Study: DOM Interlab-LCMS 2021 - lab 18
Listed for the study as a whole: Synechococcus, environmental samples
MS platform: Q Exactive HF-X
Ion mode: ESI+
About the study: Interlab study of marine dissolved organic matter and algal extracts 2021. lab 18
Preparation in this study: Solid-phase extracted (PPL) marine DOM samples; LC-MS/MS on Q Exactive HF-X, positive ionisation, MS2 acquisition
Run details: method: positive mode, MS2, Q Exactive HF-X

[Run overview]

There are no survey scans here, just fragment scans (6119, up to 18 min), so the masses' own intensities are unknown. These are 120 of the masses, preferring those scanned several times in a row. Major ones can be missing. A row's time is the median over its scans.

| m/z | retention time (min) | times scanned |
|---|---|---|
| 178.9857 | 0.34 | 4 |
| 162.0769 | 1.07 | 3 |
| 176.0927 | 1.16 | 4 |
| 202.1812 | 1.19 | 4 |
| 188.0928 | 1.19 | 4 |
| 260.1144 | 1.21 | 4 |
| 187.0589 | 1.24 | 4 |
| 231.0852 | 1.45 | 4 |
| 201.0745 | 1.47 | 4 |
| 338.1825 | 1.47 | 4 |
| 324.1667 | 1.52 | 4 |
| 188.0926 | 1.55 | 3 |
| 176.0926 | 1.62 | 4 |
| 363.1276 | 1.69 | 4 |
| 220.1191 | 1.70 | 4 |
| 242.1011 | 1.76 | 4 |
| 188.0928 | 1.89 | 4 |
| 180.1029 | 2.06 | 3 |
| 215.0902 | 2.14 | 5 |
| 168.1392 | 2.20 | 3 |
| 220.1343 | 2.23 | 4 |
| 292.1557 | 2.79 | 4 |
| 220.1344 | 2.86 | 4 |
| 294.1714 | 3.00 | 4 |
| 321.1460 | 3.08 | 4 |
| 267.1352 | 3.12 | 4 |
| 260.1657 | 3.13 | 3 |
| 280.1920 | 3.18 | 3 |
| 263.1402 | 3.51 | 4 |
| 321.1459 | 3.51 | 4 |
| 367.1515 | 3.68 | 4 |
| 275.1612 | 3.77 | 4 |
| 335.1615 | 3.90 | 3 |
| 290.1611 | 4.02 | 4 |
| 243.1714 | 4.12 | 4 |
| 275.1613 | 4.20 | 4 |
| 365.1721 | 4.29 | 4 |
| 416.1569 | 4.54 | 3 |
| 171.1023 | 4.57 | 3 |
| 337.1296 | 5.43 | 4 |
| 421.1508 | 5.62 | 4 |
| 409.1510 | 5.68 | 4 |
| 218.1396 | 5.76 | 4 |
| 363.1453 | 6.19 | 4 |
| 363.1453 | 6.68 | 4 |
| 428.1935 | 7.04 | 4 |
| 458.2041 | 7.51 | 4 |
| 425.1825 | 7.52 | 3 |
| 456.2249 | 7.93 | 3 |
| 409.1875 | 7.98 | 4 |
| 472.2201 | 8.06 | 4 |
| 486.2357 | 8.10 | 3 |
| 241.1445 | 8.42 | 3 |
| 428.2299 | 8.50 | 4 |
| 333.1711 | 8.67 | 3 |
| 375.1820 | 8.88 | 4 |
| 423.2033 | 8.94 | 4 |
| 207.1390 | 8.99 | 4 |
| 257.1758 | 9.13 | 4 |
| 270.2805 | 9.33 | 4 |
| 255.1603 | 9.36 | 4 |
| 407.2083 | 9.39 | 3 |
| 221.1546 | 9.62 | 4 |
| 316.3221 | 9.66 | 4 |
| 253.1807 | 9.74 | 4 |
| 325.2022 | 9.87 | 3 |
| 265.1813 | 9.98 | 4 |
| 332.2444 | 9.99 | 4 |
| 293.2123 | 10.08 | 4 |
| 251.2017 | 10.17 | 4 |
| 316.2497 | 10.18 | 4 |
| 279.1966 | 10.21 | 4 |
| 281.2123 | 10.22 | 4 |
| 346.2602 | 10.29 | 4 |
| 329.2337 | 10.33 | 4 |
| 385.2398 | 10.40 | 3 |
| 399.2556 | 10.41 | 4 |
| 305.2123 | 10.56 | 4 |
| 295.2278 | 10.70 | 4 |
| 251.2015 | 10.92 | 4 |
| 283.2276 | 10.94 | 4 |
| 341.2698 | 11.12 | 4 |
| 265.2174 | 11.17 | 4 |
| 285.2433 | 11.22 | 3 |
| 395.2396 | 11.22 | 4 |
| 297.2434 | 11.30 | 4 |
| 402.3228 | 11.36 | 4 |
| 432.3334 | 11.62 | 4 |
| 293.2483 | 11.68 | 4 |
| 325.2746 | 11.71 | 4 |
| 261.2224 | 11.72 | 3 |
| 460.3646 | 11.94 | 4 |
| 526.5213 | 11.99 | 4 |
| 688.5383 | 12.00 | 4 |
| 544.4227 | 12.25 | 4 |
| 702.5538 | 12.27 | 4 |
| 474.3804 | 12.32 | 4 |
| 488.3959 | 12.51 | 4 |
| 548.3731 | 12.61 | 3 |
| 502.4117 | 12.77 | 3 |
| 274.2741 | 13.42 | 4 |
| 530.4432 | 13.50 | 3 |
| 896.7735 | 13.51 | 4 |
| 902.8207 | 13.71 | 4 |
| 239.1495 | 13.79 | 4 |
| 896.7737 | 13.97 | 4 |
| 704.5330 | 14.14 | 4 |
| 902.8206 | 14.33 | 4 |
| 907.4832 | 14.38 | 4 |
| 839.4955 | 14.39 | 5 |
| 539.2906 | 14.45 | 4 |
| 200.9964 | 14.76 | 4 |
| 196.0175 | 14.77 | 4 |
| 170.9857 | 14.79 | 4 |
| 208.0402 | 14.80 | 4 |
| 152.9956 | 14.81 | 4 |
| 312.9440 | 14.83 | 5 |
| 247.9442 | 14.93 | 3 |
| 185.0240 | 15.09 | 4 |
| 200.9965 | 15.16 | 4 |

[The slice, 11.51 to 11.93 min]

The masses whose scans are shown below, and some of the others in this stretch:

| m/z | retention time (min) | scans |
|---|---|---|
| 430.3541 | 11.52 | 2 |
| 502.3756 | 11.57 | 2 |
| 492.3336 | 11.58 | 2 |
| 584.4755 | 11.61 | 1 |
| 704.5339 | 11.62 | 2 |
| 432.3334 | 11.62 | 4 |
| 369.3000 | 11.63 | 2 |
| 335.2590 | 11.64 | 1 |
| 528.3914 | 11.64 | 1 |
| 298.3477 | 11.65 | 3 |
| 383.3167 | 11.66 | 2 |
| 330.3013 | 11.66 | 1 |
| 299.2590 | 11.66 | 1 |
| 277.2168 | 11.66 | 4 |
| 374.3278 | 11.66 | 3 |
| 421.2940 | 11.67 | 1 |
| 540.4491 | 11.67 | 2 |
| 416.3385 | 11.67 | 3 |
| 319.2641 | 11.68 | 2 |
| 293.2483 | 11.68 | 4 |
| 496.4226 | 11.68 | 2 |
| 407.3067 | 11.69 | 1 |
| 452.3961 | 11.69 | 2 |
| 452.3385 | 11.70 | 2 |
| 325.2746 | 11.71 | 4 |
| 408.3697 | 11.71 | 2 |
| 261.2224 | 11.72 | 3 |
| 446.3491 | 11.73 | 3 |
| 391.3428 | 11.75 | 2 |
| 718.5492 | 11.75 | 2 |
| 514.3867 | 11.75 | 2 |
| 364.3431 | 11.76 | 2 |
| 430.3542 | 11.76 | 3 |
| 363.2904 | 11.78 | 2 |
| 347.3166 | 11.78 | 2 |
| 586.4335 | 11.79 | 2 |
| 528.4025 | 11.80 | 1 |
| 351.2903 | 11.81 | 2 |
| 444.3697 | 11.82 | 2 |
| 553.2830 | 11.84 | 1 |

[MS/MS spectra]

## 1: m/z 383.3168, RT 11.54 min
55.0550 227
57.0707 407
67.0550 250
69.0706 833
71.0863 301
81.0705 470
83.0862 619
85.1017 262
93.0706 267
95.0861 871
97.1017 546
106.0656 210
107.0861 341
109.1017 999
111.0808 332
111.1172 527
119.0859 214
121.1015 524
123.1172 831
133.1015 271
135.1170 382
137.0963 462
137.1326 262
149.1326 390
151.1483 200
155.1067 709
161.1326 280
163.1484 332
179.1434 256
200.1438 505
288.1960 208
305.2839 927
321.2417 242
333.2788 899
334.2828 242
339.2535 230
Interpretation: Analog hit: FA 18:1;O methyl ester | [M+H-H2O]+ | delta +88.0524 | +C4H8O2. That gives C23H43O4+. Treat the relationship as a lead only.
Peak assignments: m/z 333.2788 C22H37O2+; m/z 179.1434 C12H19O+; m/z 163.1484 C12H19+; m/z 161.1326 C12H17+; m/z 155.1067 C9H15O2+; m/z 151.1483 C11H19+; m/z 149.1326 C11H17+; m/z 137.1326 C10H17+; m/z 137.0963 C9H13O+; m/z 135.1170 C10H15+; m/z 133.1015 C10H13+; m/z 123.1172 C9H15+; m/z 121.1015 C9H13+; m/z 119.0859 C9H11+; m/z 111.1172 C8H15+; m/z 111.0808 C7H11O+; m/z 109.1017 C8H13+; m/z 107.0861 C8H11+; m/z 97.1017 C7H13+; m/z 95.0861 C7H11+; m/z 93.0706 C7H9+; m/z 85.1017 C6H13+; m/z 83.0862 C6H11+; m/z 81.0705 C6H9+; m/z 71.0863 C5H11+; m/z 69.0706 C5H9+; m/z 67.0550 C5H7+; m/z 57.0707 C4H9+; m/z 55.0550 C4H7+

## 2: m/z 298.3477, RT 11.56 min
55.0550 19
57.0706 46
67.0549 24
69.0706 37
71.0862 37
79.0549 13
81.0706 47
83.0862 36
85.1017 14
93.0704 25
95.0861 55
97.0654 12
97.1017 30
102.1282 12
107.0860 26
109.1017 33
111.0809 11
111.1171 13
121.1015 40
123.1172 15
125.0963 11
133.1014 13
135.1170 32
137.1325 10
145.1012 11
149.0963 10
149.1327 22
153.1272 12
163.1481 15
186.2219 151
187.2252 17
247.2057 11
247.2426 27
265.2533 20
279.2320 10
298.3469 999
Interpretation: Best ion formula, uncertain: C20H44N+.

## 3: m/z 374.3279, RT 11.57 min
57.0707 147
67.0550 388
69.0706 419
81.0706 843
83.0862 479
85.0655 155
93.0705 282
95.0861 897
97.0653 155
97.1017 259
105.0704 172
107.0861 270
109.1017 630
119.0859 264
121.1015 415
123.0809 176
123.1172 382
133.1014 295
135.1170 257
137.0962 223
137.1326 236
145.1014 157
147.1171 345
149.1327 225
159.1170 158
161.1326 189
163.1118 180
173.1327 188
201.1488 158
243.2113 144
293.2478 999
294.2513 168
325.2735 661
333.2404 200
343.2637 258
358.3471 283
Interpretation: C21H44NO4+; most likely C21H40O4 as [M+NH4]+. No structure assigned. (p = 0.97). Class: Fatty Acyls.
Peak assignments: m/z 325.2735 C20H37O3+; m/z 293.2478 C19H33O2+; m/z 243.2113 C18H27+; m/z 201.1488 C11H21O3+; m/z 173.1327 C13H17+; m/z 163.1118 C11H15O+; m/z 161.1326 C12H17+; m/z 159.1170 C12H15+; m/z 149.1327 C11H17+; m/z 147.1171 C11H15+; m/z 145.1014 C11H13+; m/z 137.1326 C10H17+; m/z 137.0962 C9H13O+; m/z 135.1170 C10H15+; m/z 133.1014 C10H13+; m/z 123.1172 C9H15+; m/z 123.0809 C8H11O+; m/z 121.1015 C9H13+; m/z 119.0859 C9H11+; m/z 109.1017 C8H13+; m/z 107.0861 C8H11+; m/z 105.0704 C8H9+; m/z 97.1017 C7H13+; m/z 97.0653 C6H9O+; m/z 95.0861 C7H11+; m/z 93.0705 C7H9+; m/z 85.0655 C5H9O+; m/z 83.0862 C6H11+; m/z 81.0706 C6H9+; m/z 69.0706 C5H9+; m/z 67.0550 C5H7+; m/z 57.0707 C4H9+

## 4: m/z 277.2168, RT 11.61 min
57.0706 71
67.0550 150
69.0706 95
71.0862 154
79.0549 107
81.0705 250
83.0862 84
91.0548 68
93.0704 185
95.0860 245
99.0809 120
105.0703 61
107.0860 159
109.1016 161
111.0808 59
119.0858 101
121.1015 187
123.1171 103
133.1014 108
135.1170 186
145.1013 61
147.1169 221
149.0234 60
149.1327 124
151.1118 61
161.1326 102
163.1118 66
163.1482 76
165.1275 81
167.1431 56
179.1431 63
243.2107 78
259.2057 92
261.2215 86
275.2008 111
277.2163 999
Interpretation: Ion formula C18H29O2+; adduct and structure open. (p = 1.00).
Peak assignments: m/z 277.2163 precursor; m/z 259.2057 C18H27O+ (loss of H2O); m/z 179.1431 C12H19O+ (loss of C6H10O); m/z 167.1431 C11H19O+; m/z 165.1275 C11H17O+; m/z 163.1482 C12H19+; m/z 163.1118 C11H15O+; m/z 161.1326 C12H17+; m/z 151.1118 C10H15O+; m/z 149.1327 C11H17+; m/z 147.1169 C11H15+; m/z 145.1013 C11H13+; m/z 135.1170 C10H15+; m/z 133.1014 C10H13+; m/z 123.1171 C9H15+; m/z 121.1015 C9H13+; m/z 119.0858 C9H11+; m/z 111.0808 C7H11O+; m/z 109.1016 C8H13+; m/z 107.0860 C8H11+; m/z 105.0703 C8H9+; m/z 99.0809 C6H11O+; m/z 95.0860 C7H11+; m/z 93.0704 C7H9+; m/z 91.0548 C7H7+; m/z 83.0862 C6H11+; m/z 81.0705 C6H9+; m/z 79.0549 C6H7+; m/z 71.0862 C5H11+; m/z 69.0706 C5H9+; m/z 67.0550 C5H7+; m/z 57.0706 C4H9+

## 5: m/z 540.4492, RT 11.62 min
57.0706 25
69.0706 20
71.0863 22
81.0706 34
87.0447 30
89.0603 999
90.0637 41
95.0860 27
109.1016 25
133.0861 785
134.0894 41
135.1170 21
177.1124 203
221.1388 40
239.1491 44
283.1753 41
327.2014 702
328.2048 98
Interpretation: [M+NH4]+ of C28H58O8; a weak lead is CCCCCCCCCCCCCCOCCOCCOCCOCCOCCOCCOCCO or something close to it. (p = 0.59). Class: Organooxygen compounds.
Peak assignments: m/z 327.2014 C14H31O8+; m/z 283.1753 C12H27O7+; m/z 239.1491 C10H23O6+

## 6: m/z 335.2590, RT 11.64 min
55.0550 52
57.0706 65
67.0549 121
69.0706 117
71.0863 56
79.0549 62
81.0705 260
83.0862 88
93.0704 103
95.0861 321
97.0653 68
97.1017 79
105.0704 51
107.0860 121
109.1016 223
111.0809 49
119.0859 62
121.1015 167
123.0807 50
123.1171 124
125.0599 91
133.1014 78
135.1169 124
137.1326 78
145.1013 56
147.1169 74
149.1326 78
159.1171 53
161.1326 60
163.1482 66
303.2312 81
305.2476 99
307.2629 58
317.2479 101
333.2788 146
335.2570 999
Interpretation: Level 3: related to FA 18:3 methyl ester, with +C2H2O (+42.0106 Da). Likely C21H34O3, observed as [M+H]+. The link is tentative.
Peak assignments: m/z 335.2570 precursor; m/z 303.2312 C20H31O2+ (loss of CH4O); m/z 163.1482 C12H19+; m/z 161.1326 C12H17+; m/z 159.1171 C12H15+; m/z 149.1326 C11H17+; m/z 147.1169 C11H15+; m/z 145.1013 C11H13+; m/z 137.1326 C10H17+; m/z 135.1169 C10H15+; m/z 133.1014 C10H13+; m/z 123.1171 C9H15+; m/z 123.0807 C8H11O+; m/z 121.1015 C9H13+; m/z 119.0859 C9H11+; m/z 111.0809 C7H11O+; m/z 109.1016 C8H13+; m/z 107.0860 C8H11+; m/z 105.0704 C8H9+; m/z 97.1017 C7H13+; m/z 97.0653 C6H9O+; m/z 95.0861 C7H11+; m/z 93.0704 C7H9+; m/z 83.0862 C6H11+; m/z 81.0705 C6H9+; m/z 79.0549 C6H7+; m/z 71.0863 C5H11+; m/z 69.0706 C5H9+; m/z 67.0549 C5H7+; m/z 57.0706 C4H9+; m/z 55.0550 C4H7+

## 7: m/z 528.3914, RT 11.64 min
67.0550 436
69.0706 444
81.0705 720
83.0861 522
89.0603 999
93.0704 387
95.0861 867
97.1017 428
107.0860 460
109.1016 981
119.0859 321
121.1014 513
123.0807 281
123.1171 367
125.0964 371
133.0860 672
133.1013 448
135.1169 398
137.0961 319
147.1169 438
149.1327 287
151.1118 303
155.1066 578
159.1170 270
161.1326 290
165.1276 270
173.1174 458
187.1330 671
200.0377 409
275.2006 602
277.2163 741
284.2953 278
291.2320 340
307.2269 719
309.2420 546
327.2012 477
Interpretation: Best ion formula, uncertain: C29H54NO7+. (p = 0.82).
Peak assignments: m/z 309.2420 C19H33O3+; m/z 307.2269 C19H31O3+; m/z 291.2320 C19H31O2+; m/z 284.2953 C18H38NO+; m/z 277.2163 C18H29O2+; m/z 275.2006 C18H27O2+; m/z 187.1330 C10H19O3+; m/z 173.1174 C9H17O3+; m/z 165.1276 C11H17O+; m/z 161.1326 C12H17+; m/z 159.1170 C12H15+; m/z 155.1066 C9H15O2+; m/z 151.1118 C10H15O+; m/z 149.1327 C11H17+; m/z 147.1169 C11H15+; m/z 137.0961 C9H13O+; m/z 135.1169 C10H15+; m/z 133.1013 C10H13+; m/z 125.0964 C8H13O+; m/z 123.1171 C9H15+; m/z 123.0807 C8H11O+; m/z 121.1014 C9H13+; m/z 119.0859 C9H11+; m/z 109.1016 C8H13+; m/z 107.0860 C8H11+; m/z 97.1017 C7H13+; m/z 95.0861 C7H11+; m/z 93.0704 C7H9+; m/z 83.0861 C6H11+; m/z 81.0705 C6H9+; m/z 69.0706 C5H9+; m/z 67.0550 C5H7+

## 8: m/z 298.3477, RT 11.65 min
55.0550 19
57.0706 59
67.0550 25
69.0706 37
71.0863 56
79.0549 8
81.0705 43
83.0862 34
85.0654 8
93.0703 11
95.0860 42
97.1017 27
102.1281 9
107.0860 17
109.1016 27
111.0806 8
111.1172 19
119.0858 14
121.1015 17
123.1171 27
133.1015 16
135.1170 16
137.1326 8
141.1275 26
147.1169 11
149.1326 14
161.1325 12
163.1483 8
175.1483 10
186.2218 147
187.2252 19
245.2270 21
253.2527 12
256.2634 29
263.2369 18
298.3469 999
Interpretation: Best ion formula, uncertain: C20H44N+. (p = 0.88).
Peak assignments: m/z 298.3469 precursor; m/z 186.2218 C12H28N+; m/z 111.1172 C8H15+; m/z 102.1281 C6H16N+; m/z 97.1017 C7H13+; m/z 83.0862 C6H11+; m/z 71.0863 C5H11+; m/z 69.0706 C5H9+; m/z 57.0706 C4H9+; m/z 55.0550 C4H7+

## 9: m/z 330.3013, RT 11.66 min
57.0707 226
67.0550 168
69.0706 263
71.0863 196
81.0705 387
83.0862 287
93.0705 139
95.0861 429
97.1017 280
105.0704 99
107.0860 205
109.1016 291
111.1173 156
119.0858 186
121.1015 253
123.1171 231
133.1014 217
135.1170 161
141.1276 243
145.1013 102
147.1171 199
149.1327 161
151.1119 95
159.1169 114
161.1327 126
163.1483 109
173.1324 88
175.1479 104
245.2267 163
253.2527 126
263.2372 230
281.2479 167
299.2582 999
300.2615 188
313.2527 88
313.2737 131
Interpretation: C19H40NO3+; most likely C19H36O3 as [M+NH4]+. No structure assigned. (p = 0.87).
Peak assignments: m/z 313.2737 C19H37O3+ (loss of NH3); m/z 299.2582 C18H35O3+ (loss of CH5N); m/z 281.2479 C18H33O2+; m/z 263.2372 C18H31O+; m/z 253.2527 C17H33O+ (loss of C2H7NO2); m/z 245.2267 C18H29+; m/z 175.1479 C13H19+; m/z 173.1324 C13H17+; m/z 163.1483 C12H19+; m/z 161.1327 C12H17+; m/z 159.1169 C12H15+; m/z 151.1119 C10H15O+; m/z 149.1327 C11H17+; m/z 147.1171 C11H15+; m/z 145.1013 C11H13+; m/z 141.1276 C9H17O+; m/z 135.1170 C10H15+; m/z 133.1014 C10H13+; m/z 123.1171 C9H15+; m/z 121.1015 C9H13+; m/z 119.0858 C9H11+; m/z 111.1173 C8H15+; m/z 109.1016 C8H13+; m/z 107.0860 C8H11+; m/z 105.0704 C8H9+; m/z 97.1017 C7H13+; m/z 95.0861 C7H11+; m/z 93.0705 C7H9+; m/z 83.0862 C6H11+; m/z 81.0705 C6H9+; m/z 71.0863 C5H11+; m/z 69.0706 C5H9+; m/z 67.0550 C5H7+; m/z 57.0707 C4H9+

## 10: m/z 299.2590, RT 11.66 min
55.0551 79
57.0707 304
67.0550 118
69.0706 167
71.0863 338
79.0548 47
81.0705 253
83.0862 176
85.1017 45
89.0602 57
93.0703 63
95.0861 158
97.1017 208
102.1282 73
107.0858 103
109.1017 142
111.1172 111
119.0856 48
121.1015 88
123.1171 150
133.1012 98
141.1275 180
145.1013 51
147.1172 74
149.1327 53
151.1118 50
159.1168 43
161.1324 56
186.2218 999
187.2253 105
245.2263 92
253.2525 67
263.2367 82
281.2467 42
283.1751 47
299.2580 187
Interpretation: C18H35O3+; most likely C18H34O3 as [M+H]+. No structure assigned. (p = 0.77).
Peak assignments: m/z 299.2580 precursor; m/z 281.2467 C18H33O2+ (loss of H2O); m/z 263.2367 C18H31O+ (loss of 2 H2O); m/z 253.2525 C17H33O+ (loss of CH2O2); m/z 245.2263 C18H29+ (loss of 3 H2O); m/z 161.1324 C12H17+; m/z 159.1168 C12H15+; m/z 151.1118 C10H15O+; m/z 149.1327 C11H17+; m/z 147.1172 C11H15+; m/z 145.1013 C11H13+; m/z 141.1275 C9H17O+; m/z 133.1012 C10H13+; m/z 123.1171 C9H15+; m/z 121.1015 C9H13+; m/z 119.0856 C9H11+; m/z 111.1172 C8H15+; m/z 109.1017 C8H13+; m/z 107.0858 C8H11+; m/z 97.1017 C7H13+; m/z 95.0861 C7H11+; m/z 93.0703 C7H9+; m/z 85.1017 C6H13+; m/z 83.0862 C6H11+; m/z 81.0705 C6H9+; m/z 79.0548 C6H7+; m/z 71.0863 C5H11+; m/z 69.0706 C5H9+; m/z 67.0550 C5H7+; m/z 57.0707 C4H9+; m/z 55.0551 C4H7+

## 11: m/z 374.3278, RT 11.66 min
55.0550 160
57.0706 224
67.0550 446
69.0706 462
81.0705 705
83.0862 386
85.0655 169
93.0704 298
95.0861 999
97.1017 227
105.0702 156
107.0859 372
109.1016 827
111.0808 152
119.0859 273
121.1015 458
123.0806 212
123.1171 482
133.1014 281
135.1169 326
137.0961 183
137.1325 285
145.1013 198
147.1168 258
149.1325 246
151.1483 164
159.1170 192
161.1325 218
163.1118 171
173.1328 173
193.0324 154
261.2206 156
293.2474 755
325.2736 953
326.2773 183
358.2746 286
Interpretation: C21H44NO4+; most likely C21H40O4 as [M+NH4]+. No structure assigned. (p = 0.97). Class: Fatty Acyls.
Peak assignments: m/z 325.2736 C20H37O3+; m/z 293.2474 C19H33O2+; m/z 261.2206 C18H29O+; m/z 173.1328 C13H17+; m/z 163.1118 C11H15O+; m/z 161.1325 C12H17+; m/z 159.1170 C12H15+; m/z 151.1483 C11H19+; m/z 149.1325 C11H17+; m/z 147.1168 C11H15+; m/z 145.1013 C11H13+; m/z 137.1325 C10H17+; m/z 137.0961 C9H13O+; m/z 135.1169 C10H15+; m/z 133.1014 C10H13+; m/z 123.1171 C9H15+; m/z 123.0806 C8H11O+; m/z 121.1015 C9H13+; m/z 119.0859 C9H11+; m/z 111.0808 C7H11O+; m/z 109.1016 C8H13+; m/z 107.0859 C8H11+; m/z 105.0702 C8H9+; m/z 97.1017 C7H13+; m/z 95.0861 C7H11+; m/z 93.0704 C7H9+; m/z 85.0655 C5H9O+; m/z 83.0862 C6H11+; m/z 81.0705 C6H9+; m/z 69.0706 C5H9+; m/z 67.0550 C5H7+; m/z 57.0706 C4H9+; m/z 55.0550 C4H7+

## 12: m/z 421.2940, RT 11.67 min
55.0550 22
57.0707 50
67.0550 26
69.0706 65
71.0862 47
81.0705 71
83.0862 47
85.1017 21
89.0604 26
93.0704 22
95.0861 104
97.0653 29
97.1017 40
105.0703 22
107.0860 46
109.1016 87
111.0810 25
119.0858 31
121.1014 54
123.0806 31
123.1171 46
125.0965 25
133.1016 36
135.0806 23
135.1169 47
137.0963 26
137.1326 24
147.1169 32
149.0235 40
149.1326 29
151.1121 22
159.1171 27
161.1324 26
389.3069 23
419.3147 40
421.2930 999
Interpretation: C23H42NaO5+; most likely C23H42O5 as [M+Na]+. No structure assigned. Another ion of the same compound would help confirm this. (p = 0.93).
Peak assignments: m/z 421.2930 precursor; m/z 161.1324 C12H17+; m/z 159.1171 C12H15+; m/z 151.1121 C10H15O+; m/z 149.1326 C11H17+; m/z 147.1169 C11H15+; m/z 137.1326 C10H17+; m/z 137.0963 C9H13O+; m/z 135.1169 C10H15+; m/z 135.0806 C9H11O+; m/z 133.1016 C10H13+; m/z 125.0965 C8H13O+; m/z 123.1171 C9H15+; m/z 123.0806 C8H11O+; m/z 121.1014 C9H13+; m/z 119.0858 C9H11+; m/z 111.0810 C7H11O+; m/z 109.1016 C8H13+; m/z 107.0860 C8H11+; m/z 105.0703 C8H9+; m/z 97.1017 C7H13+; m/z 97.0653 C6H9O+; m/z 95.0861 C7H11+; m/z 93.0704 C7H9+; m/z 85.1017 C6H13+; m/z 83.0862 C6H11+; m/z 81.0705 C6H9+; m/z 71.0862 C5H11+; m/z 69.0706 C5H9+; m/z 67.0550 C5H7+; m/z 57.0707 C4H9+; m/z 55.0550 C4H7+

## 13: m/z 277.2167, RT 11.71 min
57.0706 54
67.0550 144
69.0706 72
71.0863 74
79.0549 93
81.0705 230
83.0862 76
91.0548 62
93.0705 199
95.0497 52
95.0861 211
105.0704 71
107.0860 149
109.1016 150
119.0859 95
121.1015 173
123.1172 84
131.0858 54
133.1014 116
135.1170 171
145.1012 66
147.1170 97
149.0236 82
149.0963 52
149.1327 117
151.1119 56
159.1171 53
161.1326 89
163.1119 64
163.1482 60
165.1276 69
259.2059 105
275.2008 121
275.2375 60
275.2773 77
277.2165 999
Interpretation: Ion formula C18H29O2+; adduct and structure open. (p = 1.00).
Peak assignments: m/z 277.2165 precursor; m/z 259.2059 C18H27O+ (loss of H2O); m/z 165.1276 C11H17O+; m/z 163.1482 C12H19+; m/z 163.1119 C11H15O+; m/z 161.1326 C12H17+; m/z 159.1171 C12H15+; m/z 151.1119 C10H15O+; m/z 149.1327 C11H17+; m/z 149.0963 C10H13O+; m/z 147.1170 C11H15+; m/z 145.1012 C11H13+; m/z 135.1170 C10H15+; m/z 133.1014 C10H13+; m/z 131.0858 C10H11+; m/z 123.1172 C9H15+; m/z 121.1015 C9H13+; m/z 119.0859 C9H11+; m/z 109.1016 C8H13+; m/z 107.0860 C8H11+; m/z 105.0704 C8H9+; m/z 95.0861 C7H11+; m/z 95.0497 C6H7O+; m/z 93.0705 C7H9+; m/z 91.0548 C7H7+; m/z 83.0862 C6H11+; m/z 81.0705 C6H9+; m/z 79.0549 C6H7+; m/z 71.0863 C5H11+; m/z 69.0706 C5H9+; m/z 67.0550 C5H7+; m/z 57.0706 C4H9+

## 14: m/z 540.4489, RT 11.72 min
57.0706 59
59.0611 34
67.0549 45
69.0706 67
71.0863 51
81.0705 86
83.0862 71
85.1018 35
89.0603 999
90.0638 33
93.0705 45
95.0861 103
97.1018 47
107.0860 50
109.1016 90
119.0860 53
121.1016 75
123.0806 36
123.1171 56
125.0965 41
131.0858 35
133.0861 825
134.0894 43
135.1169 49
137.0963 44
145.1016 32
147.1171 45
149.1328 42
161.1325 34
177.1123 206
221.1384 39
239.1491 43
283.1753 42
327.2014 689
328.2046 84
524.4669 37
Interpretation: [M+NH4]+ of C28H58O8; a weak lead is CCCCCCCCCCCCCCOCCOCCOCCOCCOCCOCCOCCO or something close to it. (p = 0.57).
Peak assignments: m/z 327.2014 C14H31O8+; m/z 283.1753 C12H27O7+; m/z 239.1491 C10H23O6+; m/z 149.1328 C11H17+; m/z 147.1171 C11H15+; m/z 137.0963 C9H13O+; m/z 135.1169 C10H15+; m/z 125.0965 C8H13O+; m/z 123.1171 C9H15+; m/z 121.1016 C9H13+; m/z 119.0860 C9H11+; m/z 109.1016 C8H13+; m/z 107.0860 C8H11+; m/z 97.1018 C7H13+; m/z 95.0861 C7H11+; m/z 93.0705 C7H9+; m/z 83.0862 C6H11+; m/z 81.0705 C6H9+; m/z 71.0863 C5H11+; m/z 69.0706 C5H9+; m/z 67.0549 C5H7+; m/z 57.0706 C4H9+

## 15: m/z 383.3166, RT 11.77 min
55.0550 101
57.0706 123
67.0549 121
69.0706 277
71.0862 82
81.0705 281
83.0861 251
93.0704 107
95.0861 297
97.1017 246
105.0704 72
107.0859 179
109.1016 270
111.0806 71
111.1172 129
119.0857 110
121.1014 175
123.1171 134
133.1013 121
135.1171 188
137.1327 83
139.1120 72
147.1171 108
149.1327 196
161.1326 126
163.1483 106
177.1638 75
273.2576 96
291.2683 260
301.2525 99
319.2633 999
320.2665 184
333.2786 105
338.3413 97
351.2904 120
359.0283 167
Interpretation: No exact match. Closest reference: FA 18:1;O methyl ester ([M+H-H2O]+ 295.2632), shifted by +88.0524 (+C4H8O2). That gives C23H43O4+. The formula is firmer than the structure.
Peak assignments: m/z 351.2904 C22H39O3+ (loss of CH4O); m/z 333.2786 C22H37O2+; m/z 163.1483 C12H19+; m/z 161.1326 C12H17+; m/z 149.1327 C11H17+; m/z 147.1171 C11H15+; m/z 139.1120 C9H15O+; m/z 137.1327 C10H17+; m/z 135.1171 C10H15+; m/z 133.1013 C10H13+; m/z 123.1171 C9H15+; m/z 121.1014 C9H13+; m/z 119.0857 C9H11+; m/z 111.1172 C8H15+; m/z 111.0806 C7H11O+; m/z 109.1016 C8H13+; m/z 107.0859 C8H11+; m/z 105.0704 C8H9+; m/z 97.1017 C7H13+; m/z 95.0861 C7H11+; m/z 93.0704 C7H9+; m/z 83.0861 C6H11+; m/z 81.0705 C6H9+; m/z 71.0862 C5H11+; m/z 69.0706 C5H9+; m/z 67.0549 C5H7+; m/z 57.0706 C4H9+; m/z 55.0550 C4H7+

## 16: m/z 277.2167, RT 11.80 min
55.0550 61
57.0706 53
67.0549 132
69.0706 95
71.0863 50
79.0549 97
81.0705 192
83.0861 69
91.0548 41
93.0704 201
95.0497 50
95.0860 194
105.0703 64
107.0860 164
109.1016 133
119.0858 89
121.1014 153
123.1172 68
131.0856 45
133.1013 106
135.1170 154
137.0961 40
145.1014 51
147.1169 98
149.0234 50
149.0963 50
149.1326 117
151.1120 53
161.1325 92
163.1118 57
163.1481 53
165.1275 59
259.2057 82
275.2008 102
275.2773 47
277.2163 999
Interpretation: Ion formula C18H29O2+; adduct and structure open. (p = 1.00).
Peak assignments: m/z 277.2163 precursor; m/z 259.2057 C18H27O+ (loss of H2O); m/z 165.1275 C11H17O+; m/z 163.1481 C12H19+; m/z 163.1118 C11H15O+; m/z 161.1325 C12H17+; m/z 151.1120 C10H15O+; m/z 149.1326 C11H17+; m/z 149.0963 C10H13O+; m/z 147.1169 C11H15+; m/z 145.1014 C11H13+; m/z 137.0961 C9H13O+; m/z 135.1170 C10H15+; m/z 133.1013 C10H13+; m/z 131.0856 C10H11+; m/z 123.1172 C9H15+; m/z 121.1014 C9H13+; m/z 119.0858 C9H11+; m/z 109.1016 C8H13+; m/z 107.0860 C8H11+; m/z 105.0703 C8H9+; m/z 95.0860 C7H11+; m/z 95.0497 C6H7O+; m/z 93.0704 C7H9+; m/z 91.0548 C7H7+; m/z 83.0861 C6H11+; m/z 81.0705 C6H9+; m/z 79.0549 C6H7+; m/z 71.0863 C5H11+; m/z 69.0706 C5H9+; m/z 67.0549 C5H7+; m/z 57.0706 C4H9+; m/z 55.0550 C4H7+

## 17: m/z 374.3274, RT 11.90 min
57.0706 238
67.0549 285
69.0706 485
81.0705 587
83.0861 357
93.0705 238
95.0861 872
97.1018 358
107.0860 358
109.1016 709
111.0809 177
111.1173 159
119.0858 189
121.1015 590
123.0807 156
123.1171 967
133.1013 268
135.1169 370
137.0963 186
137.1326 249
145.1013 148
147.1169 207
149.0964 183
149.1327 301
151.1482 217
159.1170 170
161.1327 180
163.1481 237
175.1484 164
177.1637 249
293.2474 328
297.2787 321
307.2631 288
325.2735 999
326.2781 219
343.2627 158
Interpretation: C21H44NO4+; most likely C21H40O4 as [M+NH4]+. No structure assigned. (p = 0.96).
Peak assignments: m/z 325.2735 C20H37O3+; m/z 307.2631 C20H35O2+; m/z 297.2787 C19H37O2+ (loss of C2H7NO2); m/z 293.2474 C19H33O2+; m/z 177.1637 C13H21+; m/z 175.1484 C13H19+; m/z 163.1481 C12H19+; m/z 161.1327 C12H17+; m/z 159.1170 C12H15+; m/z 151.1482 C11H19+; m/z 149.1327 C11H17+; m/z 149.0964 C10H13O+; m/z 147.1169 C11H15+; m/z 145.1013 C11H13+; m/z 137.1326 C10H17+; m/z 137.0963 C9H13O+; m/z 135.1169 C10H15+; m/z 133.1013 C10H13+; m/z 123.1171 C9H15+; m/z 123.0807 C8H11O+; m/z 121.1015 C9H13+; m/z 119.0858 C9H11+; m/z 111.1173 C8H15+; m/z 111.0809 C7H11O+; m/z 109.1016 C8H13+; m/z 107.0860 C8H11+; m/z 97.1018 C7H13+; m/z 95.0861 C7H11+; m/z 93.0705 C7H9+; m/z 83.0861 C6H11+; m/z 81.0705 C6H9+; m/z 69.0706 C5H9+; m/z 67.0549 C5H7+; m/z 57.0706 C4H9+

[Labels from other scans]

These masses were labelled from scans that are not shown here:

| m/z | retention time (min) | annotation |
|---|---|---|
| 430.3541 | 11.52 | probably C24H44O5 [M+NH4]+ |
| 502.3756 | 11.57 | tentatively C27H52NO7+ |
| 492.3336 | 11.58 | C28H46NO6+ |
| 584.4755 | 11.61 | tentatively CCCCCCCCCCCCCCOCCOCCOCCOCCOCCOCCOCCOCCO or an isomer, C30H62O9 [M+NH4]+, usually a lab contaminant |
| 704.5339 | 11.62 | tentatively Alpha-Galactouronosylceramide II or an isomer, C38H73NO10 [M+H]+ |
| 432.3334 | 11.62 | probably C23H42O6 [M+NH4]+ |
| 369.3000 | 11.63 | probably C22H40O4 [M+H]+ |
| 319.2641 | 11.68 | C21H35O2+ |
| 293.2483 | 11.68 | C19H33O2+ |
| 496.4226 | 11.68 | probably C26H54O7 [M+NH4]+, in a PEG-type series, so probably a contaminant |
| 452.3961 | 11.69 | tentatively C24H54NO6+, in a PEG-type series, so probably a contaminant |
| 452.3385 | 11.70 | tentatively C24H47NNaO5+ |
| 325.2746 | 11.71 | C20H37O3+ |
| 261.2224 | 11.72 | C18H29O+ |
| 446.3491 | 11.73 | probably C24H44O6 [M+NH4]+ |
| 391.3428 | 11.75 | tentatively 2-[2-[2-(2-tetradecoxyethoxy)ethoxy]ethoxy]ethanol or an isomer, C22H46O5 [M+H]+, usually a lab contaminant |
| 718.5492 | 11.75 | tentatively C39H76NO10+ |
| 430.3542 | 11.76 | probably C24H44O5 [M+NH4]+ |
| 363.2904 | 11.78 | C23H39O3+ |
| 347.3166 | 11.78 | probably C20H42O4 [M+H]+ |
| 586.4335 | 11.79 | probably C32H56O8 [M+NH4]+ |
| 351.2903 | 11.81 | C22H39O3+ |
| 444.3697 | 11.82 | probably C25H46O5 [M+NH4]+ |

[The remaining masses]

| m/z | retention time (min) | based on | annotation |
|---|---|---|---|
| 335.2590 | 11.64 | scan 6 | probably C21H34O3 [M+H]+ |
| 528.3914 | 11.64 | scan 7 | tentatively C29H54NO7+ |
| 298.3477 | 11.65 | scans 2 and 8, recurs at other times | tentatively C20H44N+ (perhaps background, or a peak's tail) |
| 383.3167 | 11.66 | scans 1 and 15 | C23H43O4+ |
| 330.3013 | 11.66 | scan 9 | probably C19H36O3 [M+NH4]+ |
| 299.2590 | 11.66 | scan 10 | probably C18H34O3 [M+H]+ |
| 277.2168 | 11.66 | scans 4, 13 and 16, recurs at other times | C18H29O2+ (perhaps background, or a peak's tail) |
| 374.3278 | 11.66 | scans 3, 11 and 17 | probably C21H40O4 [M+NH4]+ |
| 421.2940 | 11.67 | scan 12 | probably C23H42O5 [M+Na]+ |
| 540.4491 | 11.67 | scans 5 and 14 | tentatively CCCCCCCCCCCCCCOCCOCCOCCOCCOCCOCCOCCO or an isomer, C28H58O8 [M+NH4]+, usually a lab contaminant |
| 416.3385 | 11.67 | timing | probably [M+NH4]+ of the molecule that gives 421.2940 (C23H42O5) |
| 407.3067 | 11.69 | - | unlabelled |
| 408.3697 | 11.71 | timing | probably [M+NH4]+ of the molecule that gives 391.3428 (C22H46O5), usually a lab contaminant |
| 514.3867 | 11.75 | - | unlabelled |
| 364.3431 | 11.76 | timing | probably [M+NH4]+ of the molecule that gives 347.3166 (C20H42O4) |
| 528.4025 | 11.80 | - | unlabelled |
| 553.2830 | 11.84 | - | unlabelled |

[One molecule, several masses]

- At 11.67 min, 2 masses probably come from one molecule, C23H42O5: 421.2940 [M+Na]+ and 416.3385 [M+NH4]+.
- At 11.75 min, 2 masses probably come from one molecule, tentatively 2-[2-[2-(2-tetradecoxyethoxy)ethoxy]ethoxy]ethanol or an isomer (C22H46O5), usually a lab contaminant: 391.3428 [M+H]+ and 408.3697 [M+NH4]+.
- At 11.78 min, 2 masses probably come from one molecule, C20H42O4: 347.3166 [M+H]+ and 364.3431 [M+NH4]+.